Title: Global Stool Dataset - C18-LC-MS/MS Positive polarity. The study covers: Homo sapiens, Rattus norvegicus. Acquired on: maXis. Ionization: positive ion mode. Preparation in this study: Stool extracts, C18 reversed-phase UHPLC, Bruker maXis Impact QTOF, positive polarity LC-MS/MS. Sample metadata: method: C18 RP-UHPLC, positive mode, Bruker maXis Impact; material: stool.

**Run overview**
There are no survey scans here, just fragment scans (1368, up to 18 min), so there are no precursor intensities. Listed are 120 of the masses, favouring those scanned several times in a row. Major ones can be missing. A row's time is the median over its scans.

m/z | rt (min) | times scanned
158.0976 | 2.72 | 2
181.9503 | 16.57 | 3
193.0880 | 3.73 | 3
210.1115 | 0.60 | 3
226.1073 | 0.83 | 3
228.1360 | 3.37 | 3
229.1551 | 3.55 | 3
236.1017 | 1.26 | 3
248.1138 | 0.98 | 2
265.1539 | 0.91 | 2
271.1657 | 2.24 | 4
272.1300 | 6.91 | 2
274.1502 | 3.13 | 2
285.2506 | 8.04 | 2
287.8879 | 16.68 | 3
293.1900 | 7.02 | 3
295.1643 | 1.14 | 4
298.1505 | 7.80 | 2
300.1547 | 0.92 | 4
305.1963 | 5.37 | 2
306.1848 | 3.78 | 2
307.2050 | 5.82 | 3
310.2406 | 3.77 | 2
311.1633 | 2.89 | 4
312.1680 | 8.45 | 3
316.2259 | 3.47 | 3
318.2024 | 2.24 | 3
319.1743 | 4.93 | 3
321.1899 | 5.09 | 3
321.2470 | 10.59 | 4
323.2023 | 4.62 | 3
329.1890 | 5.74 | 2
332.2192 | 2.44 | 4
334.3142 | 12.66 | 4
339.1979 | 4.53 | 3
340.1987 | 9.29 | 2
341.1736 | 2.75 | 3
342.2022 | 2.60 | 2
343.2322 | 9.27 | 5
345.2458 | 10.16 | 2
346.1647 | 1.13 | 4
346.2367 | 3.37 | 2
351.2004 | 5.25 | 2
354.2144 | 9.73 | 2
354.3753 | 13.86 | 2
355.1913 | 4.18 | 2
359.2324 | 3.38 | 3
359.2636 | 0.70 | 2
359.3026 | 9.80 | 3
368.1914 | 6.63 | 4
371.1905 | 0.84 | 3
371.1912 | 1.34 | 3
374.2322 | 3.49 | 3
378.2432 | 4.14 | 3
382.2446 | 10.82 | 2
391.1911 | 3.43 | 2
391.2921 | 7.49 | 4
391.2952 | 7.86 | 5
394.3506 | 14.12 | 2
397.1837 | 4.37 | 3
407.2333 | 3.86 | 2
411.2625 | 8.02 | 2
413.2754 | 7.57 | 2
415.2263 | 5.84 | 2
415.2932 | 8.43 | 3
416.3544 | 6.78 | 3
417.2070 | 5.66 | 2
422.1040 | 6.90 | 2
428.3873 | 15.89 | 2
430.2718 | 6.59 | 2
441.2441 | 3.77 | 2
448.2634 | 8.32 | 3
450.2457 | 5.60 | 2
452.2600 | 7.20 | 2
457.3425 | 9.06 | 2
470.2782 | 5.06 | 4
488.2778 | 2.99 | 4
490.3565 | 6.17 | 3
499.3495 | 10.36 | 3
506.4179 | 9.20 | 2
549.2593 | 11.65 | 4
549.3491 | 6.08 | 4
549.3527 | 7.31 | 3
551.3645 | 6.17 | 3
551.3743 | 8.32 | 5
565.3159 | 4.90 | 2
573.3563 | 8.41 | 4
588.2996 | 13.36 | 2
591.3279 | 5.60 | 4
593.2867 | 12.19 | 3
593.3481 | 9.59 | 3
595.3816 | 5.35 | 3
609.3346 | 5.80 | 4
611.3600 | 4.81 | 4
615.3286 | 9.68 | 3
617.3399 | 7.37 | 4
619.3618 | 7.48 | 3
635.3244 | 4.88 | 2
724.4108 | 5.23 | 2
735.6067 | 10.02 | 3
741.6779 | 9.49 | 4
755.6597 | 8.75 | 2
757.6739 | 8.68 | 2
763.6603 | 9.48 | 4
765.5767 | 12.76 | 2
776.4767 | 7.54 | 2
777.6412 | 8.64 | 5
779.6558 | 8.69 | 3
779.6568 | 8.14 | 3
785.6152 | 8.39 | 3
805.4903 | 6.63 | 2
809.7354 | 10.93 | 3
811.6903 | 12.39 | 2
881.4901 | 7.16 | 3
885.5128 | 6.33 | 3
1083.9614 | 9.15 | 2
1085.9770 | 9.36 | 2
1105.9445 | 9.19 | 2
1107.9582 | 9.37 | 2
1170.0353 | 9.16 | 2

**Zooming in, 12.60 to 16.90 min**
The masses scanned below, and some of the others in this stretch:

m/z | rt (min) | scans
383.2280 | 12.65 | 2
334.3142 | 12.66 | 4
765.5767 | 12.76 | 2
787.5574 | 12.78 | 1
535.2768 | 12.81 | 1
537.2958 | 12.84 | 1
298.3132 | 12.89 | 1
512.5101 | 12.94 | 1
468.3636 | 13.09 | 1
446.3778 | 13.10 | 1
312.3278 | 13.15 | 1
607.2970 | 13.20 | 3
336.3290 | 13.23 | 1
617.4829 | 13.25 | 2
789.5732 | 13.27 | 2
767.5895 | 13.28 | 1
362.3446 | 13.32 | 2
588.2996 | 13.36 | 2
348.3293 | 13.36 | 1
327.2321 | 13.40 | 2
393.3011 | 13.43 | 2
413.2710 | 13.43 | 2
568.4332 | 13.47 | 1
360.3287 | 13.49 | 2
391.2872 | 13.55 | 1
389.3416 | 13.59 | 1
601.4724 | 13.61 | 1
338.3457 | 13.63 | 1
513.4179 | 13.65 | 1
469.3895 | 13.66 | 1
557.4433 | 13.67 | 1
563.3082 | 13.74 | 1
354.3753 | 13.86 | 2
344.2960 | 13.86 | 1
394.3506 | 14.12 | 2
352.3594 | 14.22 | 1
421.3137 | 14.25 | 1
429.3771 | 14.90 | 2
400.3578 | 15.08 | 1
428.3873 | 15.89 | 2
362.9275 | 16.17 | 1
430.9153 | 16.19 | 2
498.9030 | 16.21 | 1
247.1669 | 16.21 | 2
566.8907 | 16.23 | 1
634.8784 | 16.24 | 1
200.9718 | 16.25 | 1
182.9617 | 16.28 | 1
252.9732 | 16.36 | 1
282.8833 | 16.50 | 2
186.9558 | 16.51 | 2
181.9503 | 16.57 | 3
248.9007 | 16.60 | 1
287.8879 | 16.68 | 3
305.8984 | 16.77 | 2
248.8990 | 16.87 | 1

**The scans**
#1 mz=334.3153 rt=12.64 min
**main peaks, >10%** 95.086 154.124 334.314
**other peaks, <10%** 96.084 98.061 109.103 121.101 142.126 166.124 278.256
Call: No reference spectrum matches. No confident formula. Low-mass fragments fit 121.101 C9H13+, 98.061 C5H8NO+, 95.086 C7H11+.

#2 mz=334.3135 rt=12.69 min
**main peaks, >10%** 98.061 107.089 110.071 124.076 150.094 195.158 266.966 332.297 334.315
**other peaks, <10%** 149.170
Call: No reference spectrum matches. No confident formula. Low-mass fragments fit 124.076 C7H10NO+.

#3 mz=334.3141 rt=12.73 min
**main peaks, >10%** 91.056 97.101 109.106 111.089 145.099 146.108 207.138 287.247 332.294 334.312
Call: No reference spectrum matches. No confident formula. Low-mass fragments fit 97.101 C7H13+.

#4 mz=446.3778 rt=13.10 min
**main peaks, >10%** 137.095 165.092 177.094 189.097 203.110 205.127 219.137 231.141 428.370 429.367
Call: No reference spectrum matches. No confident formula.

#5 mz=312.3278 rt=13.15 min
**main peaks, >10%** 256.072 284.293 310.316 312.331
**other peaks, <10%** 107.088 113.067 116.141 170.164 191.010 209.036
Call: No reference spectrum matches. No confident formula.

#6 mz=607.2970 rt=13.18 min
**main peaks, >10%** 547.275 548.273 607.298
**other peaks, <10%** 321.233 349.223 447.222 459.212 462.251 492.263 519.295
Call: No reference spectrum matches. No confident formula. Losses from the precursor: C2H4O2 to 547.275.

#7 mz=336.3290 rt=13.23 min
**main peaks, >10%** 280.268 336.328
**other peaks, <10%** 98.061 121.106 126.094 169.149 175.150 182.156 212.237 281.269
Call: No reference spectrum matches. No confident formula. Losses from the precursor: C4H8 to 280.268. Low-mass fragments fit 98.061 C5H8NO+.

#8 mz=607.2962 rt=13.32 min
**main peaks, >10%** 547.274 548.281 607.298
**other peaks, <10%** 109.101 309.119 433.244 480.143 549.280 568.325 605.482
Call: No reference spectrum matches. No confident formula. Losses from the precursor: C2H4O2 to 547.274. Low-mass fragments fit 109.101 C8H13+.

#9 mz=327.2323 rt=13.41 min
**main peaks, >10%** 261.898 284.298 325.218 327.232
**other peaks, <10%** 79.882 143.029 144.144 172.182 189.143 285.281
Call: Ion formula probably C22H31O2+.

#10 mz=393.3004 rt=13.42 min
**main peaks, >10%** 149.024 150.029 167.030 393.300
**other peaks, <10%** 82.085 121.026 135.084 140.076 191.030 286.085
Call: Ion formula probably C24H41O4+.
Peak formulas, by exact mass:
- 393.300 = C24H41O4+ (precursor)
- 149.024 = C8H5O3+

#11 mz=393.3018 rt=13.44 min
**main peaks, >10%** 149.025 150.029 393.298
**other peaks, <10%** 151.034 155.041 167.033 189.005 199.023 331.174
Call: Ion formula probably C24H41O4+. A better scan would help confirm this.

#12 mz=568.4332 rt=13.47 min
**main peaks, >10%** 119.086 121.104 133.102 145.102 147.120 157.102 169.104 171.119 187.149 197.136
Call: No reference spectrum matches. No confident formula. Low-mass fragments fit 133.102 C10H13+, 119.086 C9H11+.

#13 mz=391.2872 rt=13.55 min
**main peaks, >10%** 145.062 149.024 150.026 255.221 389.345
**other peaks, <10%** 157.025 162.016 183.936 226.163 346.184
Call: Ion formula probably C24H39O4+. A better scan would help confirm this.
Peak formulas, by exact mass:
- 149.024 = C8H5O3+

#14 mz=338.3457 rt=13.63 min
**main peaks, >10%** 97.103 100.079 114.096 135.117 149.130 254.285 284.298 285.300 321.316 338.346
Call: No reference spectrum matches. No confident formula. Low-mass fragments fit 135.117 C10H15+.

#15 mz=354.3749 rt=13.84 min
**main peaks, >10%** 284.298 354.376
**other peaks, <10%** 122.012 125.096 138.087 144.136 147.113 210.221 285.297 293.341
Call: Ion formula probably C23H48NO+.

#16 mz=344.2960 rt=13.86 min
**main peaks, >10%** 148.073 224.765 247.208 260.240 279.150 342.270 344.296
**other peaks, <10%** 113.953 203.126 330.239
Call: Ion formula probably C23H38NO+. A better scan would help confirm this.

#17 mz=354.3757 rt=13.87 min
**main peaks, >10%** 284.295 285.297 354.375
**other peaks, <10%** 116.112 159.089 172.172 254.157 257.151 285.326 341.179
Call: The ion is C23H48NO+. A better scan would help confirm this.

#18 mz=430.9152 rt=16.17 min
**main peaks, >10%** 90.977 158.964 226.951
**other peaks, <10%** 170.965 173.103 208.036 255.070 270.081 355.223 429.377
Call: Reads as salt cluster ion. A better scan would help confirm this.

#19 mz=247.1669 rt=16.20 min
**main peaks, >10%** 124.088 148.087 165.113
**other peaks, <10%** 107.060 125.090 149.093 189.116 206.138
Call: Ion formula probably C12H19N6+.
Peak formulas, by exact mass:
- 165.113 = C8H13N4+ (loss of C4H6N2)
- 148.087 = C8H10N3+ (loss of C4H9N3)
- 124.088 = C6H10N3+ (loss of C6H9N3)
- 107.060 = C6H7N2+ (loss of C6H12N4)

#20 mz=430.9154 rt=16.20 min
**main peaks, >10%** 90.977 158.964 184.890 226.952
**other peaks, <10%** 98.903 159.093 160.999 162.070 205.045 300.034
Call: Reads as salt cluster ion. A better scan would help confirm this.

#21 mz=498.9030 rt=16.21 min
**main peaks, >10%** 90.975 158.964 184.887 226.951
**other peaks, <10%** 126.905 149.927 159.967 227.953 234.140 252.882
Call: Reads as salt cluster ion. A better scan would help confirm this.

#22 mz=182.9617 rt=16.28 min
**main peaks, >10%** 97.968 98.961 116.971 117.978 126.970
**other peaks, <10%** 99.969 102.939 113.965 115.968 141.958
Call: Reads as inorganic or metal-containing ion.

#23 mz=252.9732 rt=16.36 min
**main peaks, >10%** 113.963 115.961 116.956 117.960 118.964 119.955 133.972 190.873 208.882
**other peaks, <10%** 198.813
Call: Reads as inorganic or metal-containing ion. A better scan would help confirm this.

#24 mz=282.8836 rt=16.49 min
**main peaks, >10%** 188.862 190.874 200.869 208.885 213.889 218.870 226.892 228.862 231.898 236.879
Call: Ion formula probably C7H5BrClO3S+. A better scan would help confirm this. Some main peaks are unassigned, so the spectrum may be mixed.

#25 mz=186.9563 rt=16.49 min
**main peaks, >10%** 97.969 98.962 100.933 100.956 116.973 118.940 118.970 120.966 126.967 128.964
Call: Reads as inorganic or metal-containing ion.

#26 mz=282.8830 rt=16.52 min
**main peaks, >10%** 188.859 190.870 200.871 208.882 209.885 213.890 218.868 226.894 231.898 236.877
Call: Ion formula probably C7H5BrClO3S+. A better scan would help confirm this. Some main peaks are unassigned, so the spectrum may be mixed.

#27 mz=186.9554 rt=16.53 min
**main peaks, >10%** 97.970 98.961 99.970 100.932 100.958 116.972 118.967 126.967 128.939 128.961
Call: Reads as inorganic or metal-containing ion.

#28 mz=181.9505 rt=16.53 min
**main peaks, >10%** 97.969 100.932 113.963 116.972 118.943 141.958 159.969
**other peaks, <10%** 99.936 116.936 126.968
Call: Reads as inorganic or metal-containing ion.

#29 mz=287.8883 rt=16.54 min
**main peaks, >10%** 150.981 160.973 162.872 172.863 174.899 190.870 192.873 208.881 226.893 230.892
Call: Ion formula probably C4H5Cl2KNO5S+. A better scan would help confirm this. Some main peaks are unassigned, so the spectrum may be mixed.

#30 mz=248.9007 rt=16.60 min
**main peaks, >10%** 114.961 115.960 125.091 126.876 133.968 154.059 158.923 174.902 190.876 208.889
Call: Reads as inorganic or metal-containing ion. A better scan would help confirm this.

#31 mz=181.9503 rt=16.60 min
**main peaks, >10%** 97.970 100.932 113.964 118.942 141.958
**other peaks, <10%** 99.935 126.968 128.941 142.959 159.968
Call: Reads as inorganic or metal-containing ion.

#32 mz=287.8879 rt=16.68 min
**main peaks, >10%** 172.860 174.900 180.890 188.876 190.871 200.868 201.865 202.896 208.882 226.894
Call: Ion formula probably C4H5Cl2KNO5S+. A better scan would help confirm this. Some main peaks are unassigned, so the spectrum may be mixed.

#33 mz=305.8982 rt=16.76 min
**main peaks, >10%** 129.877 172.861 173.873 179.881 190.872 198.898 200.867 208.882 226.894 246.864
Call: Reads as inorganic or metal-containing ion. A better scan would help confirm this.

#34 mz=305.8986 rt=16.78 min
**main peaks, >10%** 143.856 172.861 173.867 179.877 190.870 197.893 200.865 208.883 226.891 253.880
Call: Reads as inorganic or metal-containing ion. A better scan would help confirm this.

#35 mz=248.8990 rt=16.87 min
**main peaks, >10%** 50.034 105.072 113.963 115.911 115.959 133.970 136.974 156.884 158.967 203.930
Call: Reads as inorganic or metal-containing ion. A better scan would help confirm this.

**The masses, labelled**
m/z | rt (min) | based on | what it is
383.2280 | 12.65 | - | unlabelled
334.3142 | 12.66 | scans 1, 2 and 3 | unlabelled
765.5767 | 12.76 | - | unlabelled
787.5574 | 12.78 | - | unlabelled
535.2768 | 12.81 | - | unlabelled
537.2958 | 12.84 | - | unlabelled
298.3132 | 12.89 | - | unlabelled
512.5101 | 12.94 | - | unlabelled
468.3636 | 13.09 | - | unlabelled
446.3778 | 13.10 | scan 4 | unlabelled
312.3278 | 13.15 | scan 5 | unlabelled
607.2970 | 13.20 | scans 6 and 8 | unlabelled
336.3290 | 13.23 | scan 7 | unlabelled
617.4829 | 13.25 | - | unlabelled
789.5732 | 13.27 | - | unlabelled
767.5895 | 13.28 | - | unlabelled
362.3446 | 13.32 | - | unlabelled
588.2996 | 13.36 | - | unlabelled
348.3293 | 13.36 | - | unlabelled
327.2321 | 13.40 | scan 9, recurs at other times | tentatively C22H31O2+ (perhaps background, or a peak's tail)
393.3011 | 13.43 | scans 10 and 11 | tentatively C24H41O4+
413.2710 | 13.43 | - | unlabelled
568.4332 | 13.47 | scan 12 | unlabelled
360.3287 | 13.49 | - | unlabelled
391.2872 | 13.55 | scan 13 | tentatively C24H39O4+
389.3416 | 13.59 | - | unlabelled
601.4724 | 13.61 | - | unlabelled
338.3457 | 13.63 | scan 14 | unlabelled
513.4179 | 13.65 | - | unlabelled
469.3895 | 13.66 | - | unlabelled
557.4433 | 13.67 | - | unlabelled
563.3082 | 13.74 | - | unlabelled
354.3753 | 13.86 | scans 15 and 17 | tentatively C23H48NO+
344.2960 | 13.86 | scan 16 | tentatively C23H38NO+
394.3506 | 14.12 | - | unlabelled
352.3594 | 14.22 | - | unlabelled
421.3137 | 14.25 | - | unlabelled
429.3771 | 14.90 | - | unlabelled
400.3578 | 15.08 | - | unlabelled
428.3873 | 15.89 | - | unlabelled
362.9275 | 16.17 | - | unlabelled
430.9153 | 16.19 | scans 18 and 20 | probably a salt cluster ion
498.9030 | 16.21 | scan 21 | probably a salt cluster ion
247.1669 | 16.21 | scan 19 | tentatively C12H19N6+
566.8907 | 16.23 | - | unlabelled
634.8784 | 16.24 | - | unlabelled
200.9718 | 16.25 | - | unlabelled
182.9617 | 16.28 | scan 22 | probably an inorganic or metal-containing ion
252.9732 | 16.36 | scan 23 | probably an inorganic or metal-containing ion
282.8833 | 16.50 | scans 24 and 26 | tentatively C7H5BrClO3S+ (the spectrum may be mixed)
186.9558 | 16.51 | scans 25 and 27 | probably an inorganic or metal-containing ion
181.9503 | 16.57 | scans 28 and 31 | probably an inorganic or metal-containing ion
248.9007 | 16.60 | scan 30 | probably an inorganic or metal-containing ion
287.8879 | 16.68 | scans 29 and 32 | tentatively C4H5Cl2KNO5S+ (the spectrum may be mixed)
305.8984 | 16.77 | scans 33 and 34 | probably an inorganic or metal-containing ion
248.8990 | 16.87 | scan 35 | probably an inorganic or metal-containing ion